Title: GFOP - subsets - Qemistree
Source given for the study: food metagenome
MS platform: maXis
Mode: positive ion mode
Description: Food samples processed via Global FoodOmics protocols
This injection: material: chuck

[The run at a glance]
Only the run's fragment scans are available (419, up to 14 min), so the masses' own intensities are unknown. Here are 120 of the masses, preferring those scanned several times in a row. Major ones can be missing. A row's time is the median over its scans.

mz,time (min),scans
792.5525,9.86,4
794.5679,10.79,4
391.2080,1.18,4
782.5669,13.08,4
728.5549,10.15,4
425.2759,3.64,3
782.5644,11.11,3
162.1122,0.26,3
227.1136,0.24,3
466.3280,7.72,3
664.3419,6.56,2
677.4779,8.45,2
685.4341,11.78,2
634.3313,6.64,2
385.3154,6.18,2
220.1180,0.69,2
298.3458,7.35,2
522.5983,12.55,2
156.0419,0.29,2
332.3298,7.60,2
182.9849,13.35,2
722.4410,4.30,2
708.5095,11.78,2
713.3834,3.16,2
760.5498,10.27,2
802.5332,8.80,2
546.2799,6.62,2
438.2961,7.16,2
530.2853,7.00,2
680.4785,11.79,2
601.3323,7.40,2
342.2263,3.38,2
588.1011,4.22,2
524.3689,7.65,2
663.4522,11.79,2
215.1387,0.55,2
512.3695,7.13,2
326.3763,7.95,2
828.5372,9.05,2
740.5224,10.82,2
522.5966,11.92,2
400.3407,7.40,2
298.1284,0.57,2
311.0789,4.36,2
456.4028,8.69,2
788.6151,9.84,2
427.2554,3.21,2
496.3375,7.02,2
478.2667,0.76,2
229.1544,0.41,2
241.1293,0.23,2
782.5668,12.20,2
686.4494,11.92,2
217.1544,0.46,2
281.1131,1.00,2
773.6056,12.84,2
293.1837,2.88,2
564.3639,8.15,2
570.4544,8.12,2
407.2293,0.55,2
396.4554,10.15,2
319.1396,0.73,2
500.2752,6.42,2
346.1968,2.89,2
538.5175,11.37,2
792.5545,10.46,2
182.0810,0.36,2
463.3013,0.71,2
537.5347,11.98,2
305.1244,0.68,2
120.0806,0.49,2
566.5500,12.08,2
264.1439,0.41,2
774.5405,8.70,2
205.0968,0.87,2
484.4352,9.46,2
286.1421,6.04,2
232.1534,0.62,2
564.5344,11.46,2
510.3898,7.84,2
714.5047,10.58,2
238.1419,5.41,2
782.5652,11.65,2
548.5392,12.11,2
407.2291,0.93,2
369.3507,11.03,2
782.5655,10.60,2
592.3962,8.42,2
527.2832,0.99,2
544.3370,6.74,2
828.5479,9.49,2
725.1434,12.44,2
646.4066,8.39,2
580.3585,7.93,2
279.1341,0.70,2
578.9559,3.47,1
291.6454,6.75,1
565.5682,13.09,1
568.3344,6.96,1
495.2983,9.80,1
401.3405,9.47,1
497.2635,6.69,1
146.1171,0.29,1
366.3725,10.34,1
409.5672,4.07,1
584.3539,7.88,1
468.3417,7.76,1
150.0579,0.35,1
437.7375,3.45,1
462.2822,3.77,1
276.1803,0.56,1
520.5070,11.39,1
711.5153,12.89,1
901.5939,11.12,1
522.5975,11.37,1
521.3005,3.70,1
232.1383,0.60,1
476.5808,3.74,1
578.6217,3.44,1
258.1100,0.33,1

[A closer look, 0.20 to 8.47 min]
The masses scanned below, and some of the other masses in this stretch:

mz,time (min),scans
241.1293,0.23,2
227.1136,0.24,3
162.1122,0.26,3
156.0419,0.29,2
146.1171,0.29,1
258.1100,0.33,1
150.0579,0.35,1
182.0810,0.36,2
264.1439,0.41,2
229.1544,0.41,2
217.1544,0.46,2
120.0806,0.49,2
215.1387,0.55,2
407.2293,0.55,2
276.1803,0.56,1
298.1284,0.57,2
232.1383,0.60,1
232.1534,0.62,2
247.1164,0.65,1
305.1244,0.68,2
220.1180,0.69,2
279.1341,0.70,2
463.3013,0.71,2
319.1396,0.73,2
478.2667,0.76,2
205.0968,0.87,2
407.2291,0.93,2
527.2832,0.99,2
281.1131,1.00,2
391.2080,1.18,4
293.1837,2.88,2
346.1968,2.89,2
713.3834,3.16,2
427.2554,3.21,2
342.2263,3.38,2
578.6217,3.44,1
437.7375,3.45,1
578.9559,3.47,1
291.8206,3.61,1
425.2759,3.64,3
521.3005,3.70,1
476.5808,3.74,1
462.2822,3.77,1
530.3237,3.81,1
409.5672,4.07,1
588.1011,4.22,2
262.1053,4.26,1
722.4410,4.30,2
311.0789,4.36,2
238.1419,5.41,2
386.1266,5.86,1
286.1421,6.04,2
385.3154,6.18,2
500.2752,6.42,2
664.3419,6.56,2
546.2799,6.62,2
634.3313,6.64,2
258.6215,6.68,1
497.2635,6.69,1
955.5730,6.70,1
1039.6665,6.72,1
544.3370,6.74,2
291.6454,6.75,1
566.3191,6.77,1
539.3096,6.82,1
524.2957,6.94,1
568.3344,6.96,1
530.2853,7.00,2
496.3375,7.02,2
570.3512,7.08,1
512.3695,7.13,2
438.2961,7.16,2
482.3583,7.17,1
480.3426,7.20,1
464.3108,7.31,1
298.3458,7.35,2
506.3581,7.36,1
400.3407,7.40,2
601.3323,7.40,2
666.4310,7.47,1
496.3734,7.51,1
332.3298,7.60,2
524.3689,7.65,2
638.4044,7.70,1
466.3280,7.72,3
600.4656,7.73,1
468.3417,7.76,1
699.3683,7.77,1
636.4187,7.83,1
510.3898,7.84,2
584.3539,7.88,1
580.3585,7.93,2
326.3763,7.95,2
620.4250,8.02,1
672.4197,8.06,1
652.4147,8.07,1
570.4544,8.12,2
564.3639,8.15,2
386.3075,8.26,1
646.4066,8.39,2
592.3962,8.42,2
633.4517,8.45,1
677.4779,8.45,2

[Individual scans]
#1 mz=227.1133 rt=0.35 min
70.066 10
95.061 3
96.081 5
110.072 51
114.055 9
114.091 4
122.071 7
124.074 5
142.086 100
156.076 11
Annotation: Likely Carnosine, NCCC(=O)NC(Cc1cnc[nH]1)C(=O)O (C9H14N4O3, [M+H]+).
Peaks:
70.066: C4H8N+
96.081: C6H10N+
110.072: C5H8N3+ histidine immonium
114.055: C5H8NO2+
122.071: C6H8N3+
124.074: C7H10NO+
142.086: C7H12NO2+ loss of C2H3N3O
156.076: C6H10N3O2+ from *NC(Cc1cnc[nH]1)C(=O)O
Possible structures for C9H14N4O3 [M+H]+ (probability):
0.82 Carnosine, NCCC(=O)NC(Cc1cnc[nH]1)C(=O)O
0.18 other

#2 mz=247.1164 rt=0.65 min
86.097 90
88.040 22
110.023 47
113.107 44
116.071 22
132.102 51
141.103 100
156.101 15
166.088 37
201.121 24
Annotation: By mass alone: 141.103 C7H13N2O+, 116.071 C5H10NO2+, 113.107 C6H13N2+, 110.023 C5H4NO2+, 88.040 C3H6NO2+, 86.097 C5H12N+. Possible markers: 86.097 (leucine or isoleucine immonium).

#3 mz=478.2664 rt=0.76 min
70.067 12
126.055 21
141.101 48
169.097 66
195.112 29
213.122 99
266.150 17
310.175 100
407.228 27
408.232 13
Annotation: [M+H]+ of C23H35N5O6; probably CC(N)C(=O)N1CCCC1C(=O)N1CCCC1C(=O)N1CCCC1C(=O)N1CCCC1C(=O)O or a near isomer. Class: Polypeptides.
Peaks:
126.055: C6H8NO2+
141.101: C7H13N2O+
169.097: C8H13N2O2+
195.112: C10H15N2O2+
213.122: C10H17N2O3+
266.150: C13H20N3O3+
310.175: C15H24N3O4+
407.228: C20H31N4O5+ loss of C3H5NO

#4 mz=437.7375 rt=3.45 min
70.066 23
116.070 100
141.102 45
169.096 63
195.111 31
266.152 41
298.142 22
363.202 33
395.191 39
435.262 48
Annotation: By mass alone: 116.070 C5H10NO2+, 70.066 C4H8N+. Possible markers: 70.066 (proline immonium).

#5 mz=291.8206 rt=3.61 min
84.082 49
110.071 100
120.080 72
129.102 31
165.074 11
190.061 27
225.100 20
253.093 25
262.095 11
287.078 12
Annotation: By mass alone: 84.082 C5H10N+. Possible markers: 84.082 (lysine or pipecolate immonium).

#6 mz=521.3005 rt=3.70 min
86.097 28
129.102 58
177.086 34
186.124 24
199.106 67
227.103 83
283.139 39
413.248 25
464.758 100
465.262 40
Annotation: By mass alone: 86.097 C5H12N+. Possible markers: 86.097 (leucine or isoleucine immonium).

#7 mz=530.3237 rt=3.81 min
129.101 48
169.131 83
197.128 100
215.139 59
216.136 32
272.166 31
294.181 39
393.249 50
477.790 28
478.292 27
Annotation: Not annotated.

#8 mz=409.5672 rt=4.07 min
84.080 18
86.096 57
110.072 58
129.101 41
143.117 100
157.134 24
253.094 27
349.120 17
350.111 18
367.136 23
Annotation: By mass alone: 86.096 C5H12N+, 84.080 C5H10N+. Possible markers: 86.096 (leucine or isoleucine immonium), 84.080 (lysine or pipecolate immonium).

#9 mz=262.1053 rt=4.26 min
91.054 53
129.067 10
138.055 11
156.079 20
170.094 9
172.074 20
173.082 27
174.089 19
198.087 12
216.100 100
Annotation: Likely formula C14H15NO4 ([M+H]+, ion C14H16NO4+).
Peaks:
91.054: C7H7+
138.055: C7H8NO2+
156.079: C11H10N+
172.074: C11H10NO+ loss of C3H6O3
216.100: C13H14NO2+ loss of CH2O2

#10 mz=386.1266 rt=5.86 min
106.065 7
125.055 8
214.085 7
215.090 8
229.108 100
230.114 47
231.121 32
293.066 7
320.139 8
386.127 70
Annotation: Likely formula C18H19N5O3S ([M+H]+, ion C18H20N5O3S+). Class: Benzene and substituted derivatives.
Peaks:
106.065: C7H8N+
214.085: C13H12NO2+
215.090: C14H15S+
229.108: C12H13N4O+
231.121: C15H19S+
293.066: C15H9N4O3+
386.127: C18H20N5O3S+ precursor
Possible structures for C18H19N5O3S [M+H]+ (probability):
0.11 Nc1ccc(S(=O)(=O)Nc2nc3ccccc3nc2N2CCOCC2)cc1
0.89 other

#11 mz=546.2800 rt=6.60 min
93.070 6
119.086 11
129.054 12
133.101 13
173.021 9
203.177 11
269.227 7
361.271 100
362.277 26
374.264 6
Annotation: Composition C26H45NO9P+; not identified further. Class: Glycerophospholipids.
Peaks:
93.070: C7H9+
119.086: C9H11+
129.054: C6H9O3+
133.101: C10H13+
173.021: C3H10O6P+
203.177: C15H23+
269.227: C20H29+
361.271: C23H37O3+

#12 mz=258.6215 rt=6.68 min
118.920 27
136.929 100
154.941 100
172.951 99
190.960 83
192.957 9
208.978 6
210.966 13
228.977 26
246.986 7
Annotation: Likely inorganic or metal-containing ion.

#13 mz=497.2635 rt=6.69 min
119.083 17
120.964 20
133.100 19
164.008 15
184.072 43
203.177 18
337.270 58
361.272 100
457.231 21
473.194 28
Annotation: Unknown.

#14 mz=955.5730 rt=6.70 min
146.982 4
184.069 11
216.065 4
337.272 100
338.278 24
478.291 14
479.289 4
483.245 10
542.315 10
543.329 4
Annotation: Best ion formula, uncertain: C46H89N2O14P2+. Class: Glycerophospholipids.
Peaks:
216.065: C12H10NO3+

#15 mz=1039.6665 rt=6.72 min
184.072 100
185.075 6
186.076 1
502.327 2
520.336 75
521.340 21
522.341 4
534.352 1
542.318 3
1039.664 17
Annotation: A weak lead: LPC 18:2, C26H50NO7P, [2M+H]+. Another ion of the same compound would help confirm this.

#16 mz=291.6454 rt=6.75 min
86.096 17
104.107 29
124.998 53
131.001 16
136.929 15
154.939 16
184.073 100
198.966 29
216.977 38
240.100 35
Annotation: By mass alone: 86.096 C5H12N+.

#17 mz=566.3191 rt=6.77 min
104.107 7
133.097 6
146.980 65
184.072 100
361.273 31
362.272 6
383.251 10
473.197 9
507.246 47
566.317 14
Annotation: Composition C28H50NNaO7P+; not identified further. Class: Glycerophospholipids.
Peaks:
104.107: C5H14NO+
146.980: C2H5NaO4P+
507.246: C25H41NaO7P+ loss of C3H9N
566.317: C28H50NNaO7P+ precursor

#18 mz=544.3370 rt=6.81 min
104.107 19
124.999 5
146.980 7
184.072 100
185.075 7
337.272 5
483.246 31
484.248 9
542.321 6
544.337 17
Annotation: A weak lead: LPC 20:4, C28H50NO7P, [M+H]+.
Peaks:
104.107: C5H14NO+
124.999: C2H6O4P+
337.272: C21H37O3+
544.337: C28H51NO7P+ precursor

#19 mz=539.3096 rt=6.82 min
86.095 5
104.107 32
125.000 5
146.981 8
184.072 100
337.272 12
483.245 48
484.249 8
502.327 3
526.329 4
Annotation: Neutral losses: C4H8 to 483.245. By mass alone: 104.107 C5H14NO+. Possible markers: 104.107 (choline).

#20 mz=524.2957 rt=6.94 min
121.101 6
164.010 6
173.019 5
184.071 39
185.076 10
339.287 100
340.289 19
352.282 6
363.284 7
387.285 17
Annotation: A weak lead: LPS 18:1, C24H46NO9P, [M+H]+.
Peaks:
121.101: C9H13+
164.010: C4H7NO4P+
339.287: C21H39O3+
352.282: C21H38NO3+

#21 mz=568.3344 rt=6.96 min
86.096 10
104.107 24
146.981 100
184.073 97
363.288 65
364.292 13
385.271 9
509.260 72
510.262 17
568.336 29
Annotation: Best ion formula, uncertain: C28H52NNaO7P+. Class: Glycerophospholipids.
Peaks:
86.096: C5H12N+
104.107: C5H14NO+
146.981: C2H5NaO4P+
509.260: C25H43NaO7P+ loss of C3H9N
568.336: C28H52NNaO7P+ precursor

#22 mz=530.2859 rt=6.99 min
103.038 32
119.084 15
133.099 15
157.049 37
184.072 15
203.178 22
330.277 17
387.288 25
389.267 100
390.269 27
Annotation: Composition C26H45NO8P+; not identified further. Class: Glycerophospholipids.
Peaks:
103.038: C4H7O3+
119.084: C9H11+
157.049: C7H9O4+
203.178: C15H23+
330.277: C22H36NO+
387.288: C25H39O3+
389.267: C24H37O4+

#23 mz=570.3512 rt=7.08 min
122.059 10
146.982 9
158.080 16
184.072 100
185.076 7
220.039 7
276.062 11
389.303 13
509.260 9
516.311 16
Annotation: Likely formula C30H52NO7P ([M+H]+, ion C30H53NO7P+). Class: Glycerophospholipids. This scan alone may not settle the call.
Peaks:
122.059: C7H8NO+
146.982: C4H4O4P+
158.080: C7H12NO3+
389.303: C25H41O3+
516.311: C26H47NO7P+ loss of C4H6

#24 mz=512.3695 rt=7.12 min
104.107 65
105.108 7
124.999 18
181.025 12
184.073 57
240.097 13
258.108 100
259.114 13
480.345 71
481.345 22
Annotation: Likely formula C25H54NO7P ([M+H]+, ion C25H55NO7P+). Class: Glycerophospholipids.
Peaks:
104.107: C5H14NO+
124.999: C2H6O4P+
181.025: C5H10O5P+
240.097: C8H19NO5P+
258.108: C8H21NO6P+
480.345: C24H51NO6P+ loss of CH4O
Possible structures for C25H54NO7P [M+H]+ (probability):
0.23 1-O-(2-methoxyhexadecyl)-glycerol-3-phosphocholine, CCCCCCCCCCCCCCC(COCC(O)COP(=O)([O-])OCC[N+](C)(C)C)OC
0.13 CCCCCCCCCCCCCCCC(OC)OCC(O)COP(=O)([O-])OCC[N+](C)(C)C (in silico)
0.64 other

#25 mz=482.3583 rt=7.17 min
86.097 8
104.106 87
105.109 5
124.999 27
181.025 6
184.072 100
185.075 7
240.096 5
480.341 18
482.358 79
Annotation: Likely the lipid LPC O-16:0 (C24H52NO6P, [M+H]+).
Peaks:
86.097: C5H12N+
104.106: C5H14NO+
124.999: C2H6O4P+
181.025: C5H10O5P+
482.358: C24H53NO6P+ precursor

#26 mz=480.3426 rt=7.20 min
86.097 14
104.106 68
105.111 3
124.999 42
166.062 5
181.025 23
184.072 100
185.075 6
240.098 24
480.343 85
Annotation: Composition C24H51NO6P+; not identified further. Class: Glycerophospholipids.
Peaks:
86.097: C5H12N+
104.106: C5H14NO+
124.999: C2H6O4P+
166.062: C5H13NO3P+
181.025: C5H10O5P+
240.098: C8H19NO5P+
480.343: C24H51NO6P+ precursor

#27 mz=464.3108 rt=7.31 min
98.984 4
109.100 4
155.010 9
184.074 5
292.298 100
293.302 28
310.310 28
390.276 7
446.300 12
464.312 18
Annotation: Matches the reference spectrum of LPE O-18:2: C23H46NO6P, ion [M+H]+. Belongs to ether lysophosphatidylethanolamine.
Peaks:
155.010: C3H8O5P+
292.298: C20H38N+
310.310: C20H40NO+
390.276: C20H41NO4P+ loss of C3H6O2
446.300: C23H45NO5P+ loss of H2O
464.312: C23H47NO6P+ precursor

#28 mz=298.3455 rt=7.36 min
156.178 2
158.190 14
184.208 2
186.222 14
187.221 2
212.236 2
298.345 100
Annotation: Composition C20H44N+; not identified further. Class: Organonitrogen compounds.
Peaks:
158.190: C10H24N+
186.222: C12H28N+
212.236: C14H30N+ loss of C6H14
298.345: C20H44N+ precursor

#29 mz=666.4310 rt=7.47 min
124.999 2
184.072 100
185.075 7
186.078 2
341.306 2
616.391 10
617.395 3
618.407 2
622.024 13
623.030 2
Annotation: Likely the lipid PC 25:1;O2 (C33H64NO10P, [M+H]+).
Peaks:
616.391: C32H59NO8P+

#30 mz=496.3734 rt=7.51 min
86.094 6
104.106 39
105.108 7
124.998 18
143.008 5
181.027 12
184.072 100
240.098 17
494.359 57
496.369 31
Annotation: Likely the lipid LPC O-17:0 (C25H54NO6P, [M+H]+).
Peaks:
104.106: C5H14NO+
240.098: C8H19NO5P+
496.369: C25H55NO6P+ precursor

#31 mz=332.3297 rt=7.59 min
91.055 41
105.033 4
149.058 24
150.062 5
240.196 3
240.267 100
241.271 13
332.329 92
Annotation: Composition C23H42N+; not identified further.
Peaks:
91.055: C7H7+
240.267: C16H34N+ loss of C7H8
332.329: C23H42N+ precursor

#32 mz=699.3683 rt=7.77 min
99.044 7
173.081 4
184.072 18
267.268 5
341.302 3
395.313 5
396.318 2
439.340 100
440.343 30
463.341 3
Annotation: A weak lead: PI 23:1;O, C32H59O14P, [M+H]+.
Peaks:
99.044: C5H7O2+
173.081: C8H13O4+
267.268: C18H35O+
395.313: C24H43O4+
439.340: C26H47O5+

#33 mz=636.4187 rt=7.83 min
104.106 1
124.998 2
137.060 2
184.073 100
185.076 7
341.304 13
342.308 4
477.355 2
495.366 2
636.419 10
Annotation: Likely formula C32H62NO9P ([M+H]+, ion C32H63NO9P+). Class: Glycerophospholipids.
Peaks:
341.304: C21H41O3+
636.419: C32H63NO9P+ precursor

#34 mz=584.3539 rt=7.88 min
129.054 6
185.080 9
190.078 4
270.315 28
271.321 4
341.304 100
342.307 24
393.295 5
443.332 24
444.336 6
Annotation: Best ion formula, uncertain: C29H55KNO8+. Another ion of the same compound would help confirm this.
Peaks:
129.054: C6H9O3+
185.080: C9H13O4+
270.315: C18H40N+
341.304: C21H41O3+
393.295: C24H41O4+
443.332: C25H47O6+

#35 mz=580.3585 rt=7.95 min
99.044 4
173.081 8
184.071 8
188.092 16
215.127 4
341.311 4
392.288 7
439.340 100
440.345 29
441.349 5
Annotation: Composition C28H55NO9P+; not identified further. Class: Glycerophospholipids.
Peaks:
99.044: C5H7O2+
173.081: C8H13O4+
188.092: C8H14NO4+
392.288: C20H43NO4P+
439.340: C26H47O5+

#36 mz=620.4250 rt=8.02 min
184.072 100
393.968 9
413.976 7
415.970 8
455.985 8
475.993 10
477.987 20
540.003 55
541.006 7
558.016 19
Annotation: Lipid: PC 24:1 (C32H62NO8P, [M+H]+).

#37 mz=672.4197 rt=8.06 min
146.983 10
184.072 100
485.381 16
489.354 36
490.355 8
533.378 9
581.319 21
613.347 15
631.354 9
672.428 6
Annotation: Best ion formula, uncertain: C33H64NNaO9P+.
Peaks:
613.347: C30H55NaO9P+ loss of C3H9N

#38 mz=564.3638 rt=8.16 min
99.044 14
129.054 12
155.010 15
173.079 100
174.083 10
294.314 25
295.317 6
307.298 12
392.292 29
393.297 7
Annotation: Likely formula C28H54NO8P ([M+H]+, ion C28H55NO8P+). Class: Glycerophospholipids.
Peaks:
99.044: C5H7O2+
129.054: C6H9O3+
155.010: C3H8O5P+
173.079: C8H13O4+
294.314: C20H40N+
307.298: C21H39O+
392.292: C20H43NO4P+

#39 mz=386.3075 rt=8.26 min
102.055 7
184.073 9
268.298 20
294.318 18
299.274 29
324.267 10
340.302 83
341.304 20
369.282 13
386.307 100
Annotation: Best ion formula, uncertain: C22H44NO2S+.
Peaks:
102.055: C4H8NO2+
268.298: C18H38N+
340.302: C21H42NS+ loss of CH2O2
369.282: C22H41O2S+ loss of NH3
386.307: C22H44NO2S+ precursor

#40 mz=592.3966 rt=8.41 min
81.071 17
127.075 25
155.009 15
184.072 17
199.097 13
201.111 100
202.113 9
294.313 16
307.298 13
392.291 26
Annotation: Composition C30H59NO8P+; not identified further. Class: Glycerophospholipids.
Peaks:
127.075: C7H11O2+
155.009: C3H8O5P+
199.097: C10H15O4+
201.111: C10H17O4+
294.313: C20H40N+
307.298: C21H39O+
392.291: C20H43NO4P+

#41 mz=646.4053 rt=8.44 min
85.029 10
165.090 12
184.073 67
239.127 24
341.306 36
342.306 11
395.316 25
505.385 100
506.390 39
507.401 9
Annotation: Composition C33H61NO9P+; not identified further. Class: Glycerophospholipids.
Peaks:
85.029: C4H5O2+
165.090: C10H13O2+
239.127: C13H19O4+
341.306: C21H41O3+
395.316: C24H43O4+
505.385: C31H53O5+
507.401: C31H55O5+

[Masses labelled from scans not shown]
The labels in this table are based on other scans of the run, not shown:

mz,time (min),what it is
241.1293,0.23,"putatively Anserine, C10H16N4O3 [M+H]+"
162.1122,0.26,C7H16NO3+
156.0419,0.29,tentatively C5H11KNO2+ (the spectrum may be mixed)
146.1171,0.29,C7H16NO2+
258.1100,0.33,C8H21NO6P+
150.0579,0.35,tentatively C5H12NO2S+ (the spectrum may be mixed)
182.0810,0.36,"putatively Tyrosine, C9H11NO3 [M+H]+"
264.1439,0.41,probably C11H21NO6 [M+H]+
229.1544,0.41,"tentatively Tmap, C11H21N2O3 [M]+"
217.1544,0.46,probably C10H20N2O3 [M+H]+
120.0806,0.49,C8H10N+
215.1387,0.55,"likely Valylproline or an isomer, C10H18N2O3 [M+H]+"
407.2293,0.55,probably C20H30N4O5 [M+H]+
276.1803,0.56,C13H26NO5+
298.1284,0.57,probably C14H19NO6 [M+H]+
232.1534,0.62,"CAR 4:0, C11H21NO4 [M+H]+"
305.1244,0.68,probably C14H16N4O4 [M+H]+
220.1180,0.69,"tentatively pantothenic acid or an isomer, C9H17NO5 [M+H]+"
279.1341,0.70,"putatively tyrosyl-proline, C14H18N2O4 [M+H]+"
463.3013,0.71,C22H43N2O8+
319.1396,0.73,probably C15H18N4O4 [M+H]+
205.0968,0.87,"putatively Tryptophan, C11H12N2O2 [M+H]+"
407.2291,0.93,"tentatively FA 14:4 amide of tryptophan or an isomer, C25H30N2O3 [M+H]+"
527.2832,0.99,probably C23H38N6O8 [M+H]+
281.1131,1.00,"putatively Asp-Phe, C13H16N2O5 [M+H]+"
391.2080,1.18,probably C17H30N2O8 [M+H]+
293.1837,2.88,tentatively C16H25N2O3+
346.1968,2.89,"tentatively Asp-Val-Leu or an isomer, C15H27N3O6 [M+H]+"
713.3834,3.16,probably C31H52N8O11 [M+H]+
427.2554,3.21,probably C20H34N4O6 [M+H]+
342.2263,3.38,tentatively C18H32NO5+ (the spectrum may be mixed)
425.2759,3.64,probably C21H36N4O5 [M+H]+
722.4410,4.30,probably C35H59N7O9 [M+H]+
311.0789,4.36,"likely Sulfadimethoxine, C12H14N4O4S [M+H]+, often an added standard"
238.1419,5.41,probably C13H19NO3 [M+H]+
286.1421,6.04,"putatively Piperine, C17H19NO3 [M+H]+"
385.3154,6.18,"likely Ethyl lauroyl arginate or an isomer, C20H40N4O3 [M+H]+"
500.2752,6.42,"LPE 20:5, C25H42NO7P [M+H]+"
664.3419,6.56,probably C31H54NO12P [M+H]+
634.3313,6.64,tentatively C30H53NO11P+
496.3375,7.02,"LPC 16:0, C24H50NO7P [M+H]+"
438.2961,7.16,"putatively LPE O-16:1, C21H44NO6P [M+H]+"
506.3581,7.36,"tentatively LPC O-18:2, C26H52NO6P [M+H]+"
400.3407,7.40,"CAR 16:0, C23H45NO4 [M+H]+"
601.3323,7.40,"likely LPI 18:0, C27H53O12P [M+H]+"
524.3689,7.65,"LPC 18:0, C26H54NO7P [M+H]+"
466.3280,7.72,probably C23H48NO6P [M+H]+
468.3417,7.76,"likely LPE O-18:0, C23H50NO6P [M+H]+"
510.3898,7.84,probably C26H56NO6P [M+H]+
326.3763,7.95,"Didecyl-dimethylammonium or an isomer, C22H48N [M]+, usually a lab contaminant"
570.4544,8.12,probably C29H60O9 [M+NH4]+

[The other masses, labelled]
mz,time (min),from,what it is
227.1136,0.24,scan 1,"likely Carnosine, C9H14N4O3 [M+H]+"
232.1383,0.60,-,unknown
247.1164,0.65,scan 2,unknown
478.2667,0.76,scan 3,"likely CC(N)C(=O)N1CCCC1C(=O)N1CCCC1C(=O)N1CCCC1C(=O)N1CCCC1C(=O)O or an isomer, C23H35N5O6 [M+H]+"
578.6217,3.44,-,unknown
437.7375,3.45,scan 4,unknown
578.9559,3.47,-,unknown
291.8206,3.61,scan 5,unknown
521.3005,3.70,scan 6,unknown
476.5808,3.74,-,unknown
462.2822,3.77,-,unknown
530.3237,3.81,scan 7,unknown
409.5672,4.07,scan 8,unknown
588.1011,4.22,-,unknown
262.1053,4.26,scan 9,probably C14H15NO4 [M+H]+
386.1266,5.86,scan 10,probably C18H19N5O3S [M+H]+
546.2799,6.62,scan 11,C26H45NO9P+
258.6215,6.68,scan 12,probably an inorganic or metal-containing ion
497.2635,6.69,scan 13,unknown
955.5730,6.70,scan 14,tentatively C46H89N2O14P2+
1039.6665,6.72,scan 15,"tentatively LPC 18:2, C26H50NO7P [2M+H]+"
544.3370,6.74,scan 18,"tentatively LPC 20:4, C28H50NO7P [M+H]+"
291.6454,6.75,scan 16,unknown
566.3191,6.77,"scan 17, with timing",probably [M+Na]+ of the molecule that gives 544.3370 (tentatively LPC 20:4)
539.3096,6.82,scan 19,unknown
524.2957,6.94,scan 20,"tentatively LPS 18:1, C24H46NO9P [M+H]+"
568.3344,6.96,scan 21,tentatively C28H52NNaO7P+
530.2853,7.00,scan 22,C26H45NO8P+
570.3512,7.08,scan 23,probably C30H52NO7P [M+H]+
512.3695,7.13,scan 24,probably C25H54NO7P [M+H]+
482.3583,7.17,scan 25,"likely LPC O-16:0, C24H52NO6P [M+H]+"
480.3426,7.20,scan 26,C24H51NO6P+
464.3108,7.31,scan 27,"putatively LPE O-18:2, C23H46NO6P [M+H]+"
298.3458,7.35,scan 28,C20H44N+
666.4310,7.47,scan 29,"likely PC 25:1;O2, C33H64NO10P [M+H]+"
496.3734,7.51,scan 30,"likely LPC O-17:0, C25H54NO6P [M+H]+"
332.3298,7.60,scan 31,C23H42N+
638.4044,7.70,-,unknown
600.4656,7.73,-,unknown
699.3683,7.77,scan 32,"tentatively PI 23:1;O, C32H59O14P [M+H]+"
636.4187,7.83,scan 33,probably C32H62NO9P [M+H]+
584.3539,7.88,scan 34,tentatively C29H55KNO8+
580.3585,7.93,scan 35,C28H55NO9P+
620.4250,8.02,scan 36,"PC 24:1, C32H62NO8P [M+H]+"
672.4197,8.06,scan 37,tentatively C33H64NNaO9P+
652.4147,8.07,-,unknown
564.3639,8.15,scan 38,probably C28H54NO8P [M+H]+
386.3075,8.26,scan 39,tentatively C22H44NO2S+
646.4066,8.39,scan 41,C33H61NO9P+
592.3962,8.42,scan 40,C30H59NO8P+
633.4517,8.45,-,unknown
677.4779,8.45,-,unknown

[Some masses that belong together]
- At 6.74 min, 2 masses probably come from one molecule, tentatively LPC 20:4 (C28H50NO7P): 544.3370 [M+H]+ and 566.3191 [M+Na]+.